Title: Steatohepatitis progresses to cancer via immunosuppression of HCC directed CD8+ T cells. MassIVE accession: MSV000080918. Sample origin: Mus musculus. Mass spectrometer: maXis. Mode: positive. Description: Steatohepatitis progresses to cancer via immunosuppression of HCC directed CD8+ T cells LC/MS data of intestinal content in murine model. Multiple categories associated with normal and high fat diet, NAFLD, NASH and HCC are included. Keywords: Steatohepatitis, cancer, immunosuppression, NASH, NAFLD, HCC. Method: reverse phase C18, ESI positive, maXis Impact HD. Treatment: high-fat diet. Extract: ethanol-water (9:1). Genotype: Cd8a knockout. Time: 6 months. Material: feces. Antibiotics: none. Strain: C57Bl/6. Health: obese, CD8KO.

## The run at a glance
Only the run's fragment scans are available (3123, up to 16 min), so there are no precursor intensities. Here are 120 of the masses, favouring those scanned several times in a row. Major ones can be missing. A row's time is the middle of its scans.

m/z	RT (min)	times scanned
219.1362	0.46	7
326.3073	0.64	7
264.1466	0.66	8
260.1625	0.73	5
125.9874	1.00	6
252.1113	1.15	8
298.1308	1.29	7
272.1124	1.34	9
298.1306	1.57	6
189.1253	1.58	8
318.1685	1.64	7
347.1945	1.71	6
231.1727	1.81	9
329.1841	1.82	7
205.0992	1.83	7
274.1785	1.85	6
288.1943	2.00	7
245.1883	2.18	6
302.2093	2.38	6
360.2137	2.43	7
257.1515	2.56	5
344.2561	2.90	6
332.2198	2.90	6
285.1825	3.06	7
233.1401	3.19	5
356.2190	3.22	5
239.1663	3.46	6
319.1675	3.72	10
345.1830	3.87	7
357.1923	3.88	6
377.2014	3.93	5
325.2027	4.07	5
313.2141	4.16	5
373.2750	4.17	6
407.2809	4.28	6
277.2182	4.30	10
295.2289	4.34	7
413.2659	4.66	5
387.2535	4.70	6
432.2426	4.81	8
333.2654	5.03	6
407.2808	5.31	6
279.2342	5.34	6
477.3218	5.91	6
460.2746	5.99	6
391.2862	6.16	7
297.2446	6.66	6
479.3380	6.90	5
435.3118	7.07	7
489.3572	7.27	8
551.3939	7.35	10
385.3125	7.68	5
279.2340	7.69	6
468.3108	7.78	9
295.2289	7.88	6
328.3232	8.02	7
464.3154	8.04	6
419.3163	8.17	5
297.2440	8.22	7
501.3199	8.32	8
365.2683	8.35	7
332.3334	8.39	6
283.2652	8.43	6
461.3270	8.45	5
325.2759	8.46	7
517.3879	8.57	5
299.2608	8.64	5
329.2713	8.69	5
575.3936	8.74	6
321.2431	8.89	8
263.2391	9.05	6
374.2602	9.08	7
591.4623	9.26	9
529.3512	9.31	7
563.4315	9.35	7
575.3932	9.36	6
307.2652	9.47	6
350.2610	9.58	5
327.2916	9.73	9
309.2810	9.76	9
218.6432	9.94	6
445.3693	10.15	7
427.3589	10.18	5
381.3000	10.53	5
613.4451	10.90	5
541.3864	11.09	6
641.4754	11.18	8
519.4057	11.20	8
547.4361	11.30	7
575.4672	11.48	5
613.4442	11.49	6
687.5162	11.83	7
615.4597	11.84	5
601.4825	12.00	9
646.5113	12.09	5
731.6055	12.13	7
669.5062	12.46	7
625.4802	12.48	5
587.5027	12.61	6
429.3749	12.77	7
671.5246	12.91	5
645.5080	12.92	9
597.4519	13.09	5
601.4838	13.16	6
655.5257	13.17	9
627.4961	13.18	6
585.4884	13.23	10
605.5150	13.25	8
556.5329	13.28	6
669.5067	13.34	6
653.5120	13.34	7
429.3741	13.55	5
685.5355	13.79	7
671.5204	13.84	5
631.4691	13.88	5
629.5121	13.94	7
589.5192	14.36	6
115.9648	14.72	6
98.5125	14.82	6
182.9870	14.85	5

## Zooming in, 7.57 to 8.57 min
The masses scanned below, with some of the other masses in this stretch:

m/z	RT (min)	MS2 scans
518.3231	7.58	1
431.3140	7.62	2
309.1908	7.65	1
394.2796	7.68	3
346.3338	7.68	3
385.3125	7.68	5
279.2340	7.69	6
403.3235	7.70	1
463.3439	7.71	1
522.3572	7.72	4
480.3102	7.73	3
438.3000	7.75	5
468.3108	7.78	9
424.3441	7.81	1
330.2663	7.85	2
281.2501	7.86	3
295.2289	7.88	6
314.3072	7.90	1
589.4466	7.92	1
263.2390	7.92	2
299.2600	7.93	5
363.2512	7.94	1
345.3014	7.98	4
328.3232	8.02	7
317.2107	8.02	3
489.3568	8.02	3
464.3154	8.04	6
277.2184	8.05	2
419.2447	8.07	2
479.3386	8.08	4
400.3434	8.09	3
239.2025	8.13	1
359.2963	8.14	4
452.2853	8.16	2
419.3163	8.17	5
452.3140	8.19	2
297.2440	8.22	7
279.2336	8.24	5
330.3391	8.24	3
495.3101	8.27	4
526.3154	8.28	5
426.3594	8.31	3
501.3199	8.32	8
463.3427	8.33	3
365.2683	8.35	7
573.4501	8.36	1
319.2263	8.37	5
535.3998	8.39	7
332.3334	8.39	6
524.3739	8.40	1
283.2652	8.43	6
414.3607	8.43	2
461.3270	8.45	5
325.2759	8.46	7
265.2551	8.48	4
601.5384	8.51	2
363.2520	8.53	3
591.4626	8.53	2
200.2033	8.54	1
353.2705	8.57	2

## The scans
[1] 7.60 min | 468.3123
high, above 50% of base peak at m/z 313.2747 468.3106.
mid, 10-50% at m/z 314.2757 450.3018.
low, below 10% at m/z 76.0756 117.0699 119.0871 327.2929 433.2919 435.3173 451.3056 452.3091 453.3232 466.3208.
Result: Ion formula probably C22H47NO7P+. This scan alone may not settle the call.
Peak assignments:
- 76.0756: C3H10NO+
- 117.0699: C9H9+
- 119.0871: C9H11+
- 313.2747: C19H37O3+ (C3H10NO4P lost)
- 327.2929: C20H39O3+ (C2H8NO4P lost)
- 450.3018: C22H45NO6P+ (H2O lost)
- 468.3106: C22H47NO7P+ precursor

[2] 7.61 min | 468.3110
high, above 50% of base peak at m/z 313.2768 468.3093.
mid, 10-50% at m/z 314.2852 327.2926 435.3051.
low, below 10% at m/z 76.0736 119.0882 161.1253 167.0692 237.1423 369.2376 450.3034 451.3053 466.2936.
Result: Ion formula probably C22H47NO7P+. Class: Glycerophospholipids. This scan alone may not settle the call.
Peak assignments:
- 313.2768: C19H37O3+ (C3H10NO4P lost)
- 327.2926: C20H39O3+ (C2H8NO4P lost)
- 450.3034: C22H45NO6P+ (H2O lost)
- 468.3093: C22H47NO7P+ precursor

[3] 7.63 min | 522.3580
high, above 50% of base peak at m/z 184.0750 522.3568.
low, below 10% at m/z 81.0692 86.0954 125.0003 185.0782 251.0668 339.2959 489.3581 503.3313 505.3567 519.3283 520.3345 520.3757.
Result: Composition C26H53NO7P+; not identified further. Class: Glycerophospholipids.
Peak assignments:
- 125.0003: C2H6O4P+
- 522.3568: C26H53NO7P+ precursor

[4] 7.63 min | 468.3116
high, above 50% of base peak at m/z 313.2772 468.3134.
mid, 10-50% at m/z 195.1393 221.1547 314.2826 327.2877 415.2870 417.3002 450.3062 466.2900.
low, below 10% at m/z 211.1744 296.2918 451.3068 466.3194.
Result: Ion formula probably C22H47NO7P+. Class: Glycerophospholipids. This scan alone may not settle the call.
Peak assignments:
- 195.1393: C12H19O2+
- 221.1547: C14H21O2+
- 313.2772: C19H37O3+ (C3H10NO4P lost)
- 468.3134: C22H47NO7P+ precursor

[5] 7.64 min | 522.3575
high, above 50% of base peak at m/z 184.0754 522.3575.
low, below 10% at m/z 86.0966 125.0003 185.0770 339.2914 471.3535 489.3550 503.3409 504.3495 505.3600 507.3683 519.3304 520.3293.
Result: Composition C26H53NO7P+; not identified further. Class: Glycerophospholipids.

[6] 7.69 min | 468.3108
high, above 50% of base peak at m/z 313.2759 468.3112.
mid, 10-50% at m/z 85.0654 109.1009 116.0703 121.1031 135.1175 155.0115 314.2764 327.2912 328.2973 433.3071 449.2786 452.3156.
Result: [M+H]+ of LPE 17:0, C22H46NO7P (rule-based lipid annotation). Branching and the place of the chain on the backbone are not determined.
Peak assignments:
- 85.0654: C5H9O+
- 109.1009: C8H13+
- 116.0703: C5H10NO2+
- 121.1031: C9H13+
- 135.1175: C10H15+
- 155.0115: C3H8O5P+
- 313.2759: C19H37O3+ (C3H10NO4P lost)
- 327.2912: C20H39O3+ (C2H8NO4P lost)
- 468.3112: C22H47NO7P+ precursor

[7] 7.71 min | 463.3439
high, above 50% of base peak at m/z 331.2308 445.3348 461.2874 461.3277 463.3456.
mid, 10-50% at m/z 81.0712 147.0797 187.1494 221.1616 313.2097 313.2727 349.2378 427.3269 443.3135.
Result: Ion formula probably C28H47O5+.
Peak assignments:
- 81.0712: C6H9+
- 147.0797: C10H11O+
- 187.1494: C14H19+
- 313.2727: C19H37O3+ (C9H10O2 lost)
- 331.2308: C21H31O3+ (C7H16O2 lost)
- 349.2378: C21H33O4+ (C7H14O lost)
- 427.3269: C28H43O3+ (2 H2O lost)
- 445.3348: C28H45O4+ (H2O lost)
- 463.3456: C28H47O5+ precursor

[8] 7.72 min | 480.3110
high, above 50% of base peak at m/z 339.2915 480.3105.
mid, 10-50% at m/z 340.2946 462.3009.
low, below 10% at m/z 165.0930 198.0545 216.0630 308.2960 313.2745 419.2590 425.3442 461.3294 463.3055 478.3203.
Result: lysophosphatidylethanolamine; LPE 18:1; C23H46NO7P; [M+H]+. Double-bond position and branching are not determined.
Peak assignments:
- 308.2960: C20H38NO+ (C3H9O6P lost)
- 313.2745: C19H37O3+ (C4H10NO4P lost)
- 339.2915: C21H39O3+ (C2H8NO4P lost)
- 462.3009: C23H45NO6P+ (H2O lost)
- 480.3105: C23H47NO7P+ precursor

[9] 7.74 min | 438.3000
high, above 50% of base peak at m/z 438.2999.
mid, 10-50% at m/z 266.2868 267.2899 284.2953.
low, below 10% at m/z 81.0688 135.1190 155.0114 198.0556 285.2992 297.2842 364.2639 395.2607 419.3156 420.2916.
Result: Tentative: LPE O-16:1 (C21H44NO6P, [M+H]+). Double-bond position and branching are not determined. (ether lysophosphatidylethanolamine).
Peak assignments:
- 81.0688: C6H9+
- 155.0114: C3H8O5P+
- 266.2868: C18H36N+ (C3H9O6P lost)
- 284.2953: C18H38NO+ (C3H7O5P lost)
- 438.2999: C21H45NO6P+ precursor

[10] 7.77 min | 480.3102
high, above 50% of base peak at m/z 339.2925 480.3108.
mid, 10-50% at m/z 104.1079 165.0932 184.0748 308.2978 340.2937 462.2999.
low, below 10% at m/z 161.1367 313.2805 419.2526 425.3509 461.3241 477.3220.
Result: Composition C23H47NO7P+; not identified further.
Peak assignments:
- 104.1079: C5H14NO+
- 165.0932: C10H13O2+
- 184.0748: C5H15NO4P+
- 308.2978: C20H38NO+ (C3H9O6P lost)
- 339.2925: C21H39O3+ (C2H8NO4P lost)
- 462.2999: C23H45NO6P+ (H2O lost)
- 480.3108: C23H47NO7P+ precursor

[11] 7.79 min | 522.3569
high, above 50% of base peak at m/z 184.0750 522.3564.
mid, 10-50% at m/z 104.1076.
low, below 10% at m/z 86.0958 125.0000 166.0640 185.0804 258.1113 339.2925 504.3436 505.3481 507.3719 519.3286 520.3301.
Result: lysophosphatidylcholine; LPC 18:1; C26H52NO7P; [M+H]+. The chain is known only by its carbons and double bonds.
Peak assignments:
- 104.1076: C5H14NO+
- 125.0000: C2H6O4P+
- 504.3436: C26H51NO6P+ (H2O lost)
- 522.3564: C26H53NO7P+ precursor

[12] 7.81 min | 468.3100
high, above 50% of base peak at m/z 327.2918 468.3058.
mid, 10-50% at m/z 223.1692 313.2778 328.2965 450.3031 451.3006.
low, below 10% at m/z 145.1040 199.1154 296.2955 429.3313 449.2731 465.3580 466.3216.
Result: Fragments are those of a lysophosphatidylethanolamine. Mass fits LPE 17:0, C22H46NO7P, as [M+H]+.
Peak assignments:
- 223.1692: C14H23O2+
- 296.2955: C19H38NO+ (C3H9O6P lost)
- 313.2778: C19H37O3+ (C3H10NO4P lost)
- 327.2918: C20H39O3+ (C2H8NO4P lost)
- 450.3031: C22H45NO6P+ (H2O lost)
- 468.3058: C22H47NO7P+ precursor

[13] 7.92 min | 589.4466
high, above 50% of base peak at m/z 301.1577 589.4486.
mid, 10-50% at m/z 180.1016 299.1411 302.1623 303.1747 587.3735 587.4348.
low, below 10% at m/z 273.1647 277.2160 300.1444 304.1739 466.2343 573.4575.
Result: A weak lead: FA 18:3;O, C18H30O3, [2M+H]+. This ion alone may not settle the call.
Peak assignments:
- 273.1647: C21H21+
- 277.2160: C18H29O2+
- 301.1577: C22H21O+
- 303.1747: C22H23O+
- 589.4486: C36H61O6+ precursor

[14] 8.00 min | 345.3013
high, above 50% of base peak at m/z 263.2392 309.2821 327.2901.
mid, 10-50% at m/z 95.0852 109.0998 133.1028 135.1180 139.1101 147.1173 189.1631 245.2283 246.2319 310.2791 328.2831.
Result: Likely formula C20H40O4 ([M+H]+, ion C20H41O4+).
Peak assignments:
- 95.0852: C7H11+
- 133.1028: C10H13+
- 135.1180: C10H15+
- 147.1173: C11H15+
- 189.1631: C14H21+
- 245.2283: C18H29+
- 263.2392: C18H31O+
- 309.2821: C20H37O2+ (2 H2O lost)
- 327.2901: C20H39O3+ (H2O lost)

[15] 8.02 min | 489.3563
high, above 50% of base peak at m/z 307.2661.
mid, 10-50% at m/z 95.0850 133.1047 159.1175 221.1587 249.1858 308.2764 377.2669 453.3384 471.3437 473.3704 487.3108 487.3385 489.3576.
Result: Ion formula probably C30H49O5+. This scan alone may not settle the call.
Peak assignments:
- 95.0850: C7H11+
- 159.1175: C12H15+
- 249.1858: C16H25O2+
- 307.2661: C20H35O2+ (C10H14O3 lost)
- 453.3384: C30H45O3+ (2 H2O lost)
- 489.3576: C30H49O5+ precursor

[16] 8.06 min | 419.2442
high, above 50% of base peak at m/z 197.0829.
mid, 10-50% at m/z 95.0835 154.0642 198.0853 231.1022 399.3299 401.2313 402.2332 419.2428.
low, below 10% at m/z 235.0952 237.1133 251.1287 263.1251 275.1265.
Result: Composition C24H35O6+; not identified further. Class: Prenol lipids.
Peak assignments:
- 197.0829: C10H13O4+
- 231.1022: C14H15O3+ (C10H20O3 lost)
- 237.1133: C13H17O4+ (C11H18O2 lost)
- 251.1287: C14H19O4+ (C10H16O2 lost)
- 401.2313: C24H33O5+ (H2O lost)
- 419.2428: C24H35O6+ precursor

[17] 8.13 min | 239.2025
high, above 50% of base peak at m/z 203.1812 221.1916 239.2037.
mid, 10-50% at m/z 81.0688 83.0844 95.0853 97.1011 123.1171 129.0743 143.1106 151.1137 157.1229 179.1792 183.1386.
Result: Composition C15H27O2+; not identified further.
Peak assignments:
- 81.0688: C6H9+ (C9H18O2 lost)
- 95.0853: C7H11+ (C8H16O2 lost)
- 97.1011: C7H13+ (C8H14O2 lost)
- 123.1171: C9H15+ (C6H12O2 lost)
- 151.1137: C10H15O+ (C5H12O lost)
- 157.1229: C9H17O2+ (C6H10 lost)
- 179.1792: C13H23+ (C2H4O2 lost)
- 183.1386: C11H19O2+ (C4H8 lost)
- 203.1812: C15H23+ (2 H2O lost)
- 221.1916: C15H25O+ (H2O lost)
- 239.2037: C15H27O2+ precursor

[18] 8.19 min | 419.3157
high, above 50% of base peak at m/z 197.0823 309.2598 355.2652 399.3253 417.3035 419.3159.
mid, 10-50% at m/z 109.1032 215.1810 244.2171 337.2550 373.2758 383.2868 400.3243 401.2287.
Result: Ion formula probably C26H43O4+.

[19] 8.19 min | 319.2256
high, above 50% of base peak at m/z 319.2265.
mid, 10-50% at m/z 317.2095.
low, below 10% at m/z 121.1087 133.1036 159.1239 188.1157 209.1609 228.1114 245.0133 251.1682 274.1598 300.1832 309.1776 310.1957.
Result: Composition C18H32NaO3+; not identified further. This ion alone may not settle the call.

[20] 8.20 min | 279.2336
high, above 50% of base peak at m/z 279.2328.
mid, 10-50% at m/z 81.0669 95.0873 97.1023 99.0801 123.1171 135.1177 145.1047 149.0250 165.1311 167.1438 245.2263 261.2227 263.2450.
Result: Composition C18H31O2+; not identified further. Much of the strong signal is not assigned to this ion.

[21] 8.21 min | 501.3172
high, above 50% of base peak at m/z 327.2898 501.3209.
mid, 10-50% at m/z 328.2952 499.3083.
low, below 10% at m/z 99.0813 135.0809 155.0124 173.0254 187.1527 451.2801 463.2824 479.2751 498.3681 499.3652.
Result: Candidate ion formulas, none certain: C29H45N2O3S+ 0.08. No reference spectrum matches.

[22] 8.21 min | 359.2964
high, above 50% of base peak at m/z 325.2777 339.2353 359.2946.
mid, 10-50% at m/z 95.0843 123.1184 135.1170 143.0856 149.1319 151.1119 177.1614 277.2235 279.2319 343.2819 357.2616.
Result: Ion formula probably C24H39O2+. Much of the strong signal is not assigned to this ion.

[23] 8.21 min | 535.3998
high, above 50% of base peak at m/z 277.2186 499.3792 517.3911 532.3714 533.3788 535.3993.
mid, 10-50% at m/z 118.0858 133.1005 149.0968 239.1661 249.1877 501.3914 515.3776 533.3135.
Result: Precursor loses H2O to 517.3911, 2 H2O to 499.3792. By mass alone: 118.0858 C5H12NO2+. No confident formula. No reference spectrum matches.

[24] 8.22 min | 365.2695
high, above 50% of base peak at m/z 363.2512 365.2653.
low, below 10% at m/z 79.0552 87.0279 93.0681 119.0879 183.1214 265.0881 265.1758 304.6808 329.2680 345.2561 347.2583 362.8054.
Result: Precursor loses H2O to 347.2583. By mass alone: 79.0552 C6H7+. Candidate ion formulas, none certain: C17H37N2O6+ 0.20. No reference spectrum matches.

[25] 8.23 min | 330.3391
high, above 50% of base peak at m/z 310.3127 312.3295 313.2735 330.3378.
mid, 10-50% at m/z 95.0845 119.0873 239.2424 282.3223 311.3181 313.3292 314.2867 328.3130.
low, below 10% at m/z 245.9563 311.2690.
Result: Ion formula probably C20H44NO2+.

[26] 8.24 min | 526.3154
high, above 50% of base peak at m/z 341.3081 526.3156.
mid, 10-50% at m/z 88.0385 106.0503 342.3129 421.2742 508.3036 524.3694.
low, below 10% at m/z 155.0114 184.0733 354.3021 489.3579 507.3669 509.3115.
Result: Probably LPS 18:0, C24H48NO9P, as [M+H]+.
Peak assignments:
- 88.0385: C3H6NO2+
- 106.0503: C3H8NO3+
- 155.0114: C3H8O5P+
- 184.0733: C5H15NO4P+
- 341.3081: C21H41O3+ (C3H8NO6P lost)
- 354.3021: C21H40NO3+ (C3H9O6P lost)
- 421.2742: C21H42O6P+ (C3H7NO3 lost)
- 508.3036: C24H47NO8P+ (H2O lost)
- 526.3156: C24H49NO9P+ precursor

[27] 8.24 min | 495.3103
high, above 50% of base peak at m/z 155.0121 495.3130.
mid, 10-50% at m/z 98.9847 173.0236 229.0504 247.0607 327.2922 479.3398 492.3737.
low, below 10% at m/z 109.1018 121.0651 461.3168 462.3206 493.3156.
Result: A weak lead: LPG O-18:2, C24H47O8P, [M+H]+.
Peak assignments:
- 98.9847: H4O4P+
- 109.1018: C8H13+
- 121.0651: C8H9O+
- 327.2922: C20H39O3+ (C4H9O5P lost)
- 495.3130: C24H48O8P+ precursor

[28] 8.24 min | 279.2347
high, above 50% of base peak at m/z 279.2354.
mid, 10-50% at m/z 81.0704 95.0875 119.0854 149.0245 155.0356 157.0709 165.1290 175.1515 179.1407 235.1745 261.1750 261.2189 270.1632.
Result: Composition C18H31O2+; not identified further. This scan alone may not settle the call. Much of the strong signal is not assigned to this ion.

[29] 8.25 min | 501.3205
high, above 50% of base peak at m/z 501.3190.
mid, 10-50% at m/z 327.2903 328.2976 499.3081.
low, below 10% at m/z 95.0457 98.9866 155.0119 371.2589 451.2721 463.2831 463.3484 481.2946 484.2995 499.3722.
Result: Ion formula probably C30H45O6+. This scan alone may not settle the call.
Peak assignments:
- 327.2903: C20H39O3+ (C10H6O3 lost)
- 371.2589: C24H35O3+ (C6H10O3 lost)
- 501.3190: C30H45O6+ precursor

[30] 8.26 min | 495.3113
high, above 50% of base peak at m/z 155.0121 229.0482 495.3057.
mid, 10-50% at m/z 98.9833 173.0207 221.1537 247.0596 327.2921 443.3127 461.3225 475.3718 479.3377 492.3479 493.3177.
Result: A weak lead: LPG O-18:2, C24H47O8P, [M+H]+.
Peak assignments:
- 98.9833: H4O4P+
- 173.0207: C3H10O6P+
- 221.1537: C14H21O2+
- 229.0482: C6H14O7P+
- 327.2921: C20H39O3+ (C4H9O5P lost)
- 495.3057: C24H48O8P+ precursor

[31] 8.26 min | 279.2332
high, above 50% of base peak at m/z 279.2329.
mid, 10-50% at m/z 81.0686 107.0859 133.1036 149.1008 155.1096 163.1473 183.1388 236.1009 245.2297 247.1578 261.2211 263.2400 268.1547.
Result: Composition C18H31O2+; not identified further. Much of the strong signal is not assigned to this ion.

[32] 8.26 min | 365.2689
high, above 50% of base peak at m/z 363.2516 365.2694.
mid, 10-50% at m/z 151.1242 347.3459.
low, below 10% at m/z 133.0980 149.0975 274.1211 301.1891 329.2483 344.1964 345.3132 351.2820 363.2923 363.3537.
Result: By mass alone: 151.1242 C9H15N2+. Candidate ion formulas, none certain: C18H33N6O2+ 0.18. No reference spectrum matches.

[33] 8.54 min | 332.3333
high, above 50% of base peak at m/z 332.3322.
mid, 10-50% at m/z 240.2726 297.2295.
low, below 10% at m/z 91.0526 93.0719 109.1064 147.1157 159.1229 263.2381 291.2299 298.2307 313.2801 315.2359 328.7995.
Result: Ion formula probably C23H42N+.

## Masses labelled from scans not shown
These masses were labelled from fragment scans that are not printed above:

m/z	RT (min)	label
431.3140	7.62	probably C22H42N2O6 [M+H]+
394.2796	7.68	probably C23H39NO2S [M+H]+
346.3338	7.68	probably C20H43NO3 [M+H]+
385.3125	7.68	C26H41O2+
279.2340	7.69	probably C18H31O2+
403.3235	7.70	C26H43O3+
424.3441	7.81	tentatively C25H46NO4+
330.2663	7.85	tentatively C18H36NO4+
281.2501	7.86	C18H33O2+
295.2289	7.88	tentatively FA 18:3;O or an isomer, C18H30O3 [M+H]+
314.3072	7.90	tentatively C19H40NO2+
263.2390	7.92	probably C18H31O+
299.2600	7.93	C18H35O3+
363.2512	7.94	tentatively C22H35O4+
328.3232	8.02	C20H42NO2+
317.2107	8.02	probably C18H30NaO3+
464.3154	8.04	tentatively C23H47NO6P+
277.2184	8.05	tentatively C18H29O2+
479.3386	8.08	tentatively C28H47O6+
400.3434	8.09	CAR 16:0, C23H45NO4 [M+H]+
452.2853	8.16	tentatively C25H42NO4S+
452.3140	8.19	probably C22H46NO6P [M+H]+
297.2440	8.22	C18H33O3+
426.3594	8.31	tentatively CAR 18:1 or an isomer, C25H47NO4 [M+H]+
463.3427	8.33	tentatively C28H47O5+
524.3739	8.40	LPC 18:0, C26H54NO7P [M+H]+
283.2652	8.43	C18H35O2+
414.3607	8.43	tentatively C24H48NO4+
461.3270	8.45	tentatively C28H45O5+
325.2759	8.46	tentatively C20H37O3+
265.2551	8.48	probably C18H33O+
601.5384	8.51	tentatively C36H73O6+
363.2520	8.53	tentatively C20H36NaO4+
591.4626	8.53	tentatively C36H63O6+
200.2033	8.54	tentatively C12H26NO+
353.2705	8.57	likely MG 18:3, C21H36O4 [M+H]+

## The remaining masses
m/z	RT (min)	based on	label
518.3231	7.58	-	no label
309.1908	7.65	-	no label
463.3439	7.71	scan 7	tentatively C28H47O5+
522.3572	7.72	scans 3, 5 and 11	LPC 18:1, C26H52NO7P [M+H]+
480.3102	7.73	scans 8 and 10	LPE 18:1, C23H46NO7P [M+H]+
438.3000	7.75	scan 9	tentatively LPE O-16:1 or an isomer, C21H44NO6P [M+H]+
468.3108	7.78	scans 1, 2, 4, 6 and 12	LPE 17:0, C22H46NO7P [M+H]+
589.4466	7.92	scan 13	tentatively FA 18:3;O, C18H30O3 [2M+H]+
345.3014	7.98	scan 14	probably C20H40O4 [M+H]+
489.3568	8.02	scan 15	tentatively C30H49O5+
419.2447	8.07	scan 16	C24H35O6+
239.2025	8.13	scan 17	C15H27O2+
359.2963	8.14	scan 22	tentatively C24H39O2+ (the spectrum may be mixed)
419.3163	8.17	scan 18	tentatively C26H43O4+
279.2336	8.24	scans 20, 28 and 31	probably C18H31O2+ (the spectrum may be mixed)
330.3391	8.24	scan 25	tentatively C20H44NO2+
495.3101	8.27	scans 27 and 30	tentatively LPG O-18:2, C24H47O8P [M+H]+
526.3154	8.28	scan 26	likely LPS 18:0, C24H48NO9P [M+H]+
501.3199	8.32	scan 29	tentatively C30H45O6+
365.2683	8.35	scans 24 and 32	no label
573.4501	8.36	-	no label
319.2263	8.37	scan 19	probably C18H32NaO3+
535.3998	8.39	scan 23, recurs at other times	no label (perhaps background, or a peak's tail)
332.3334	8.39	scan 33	tentatively C23H42N+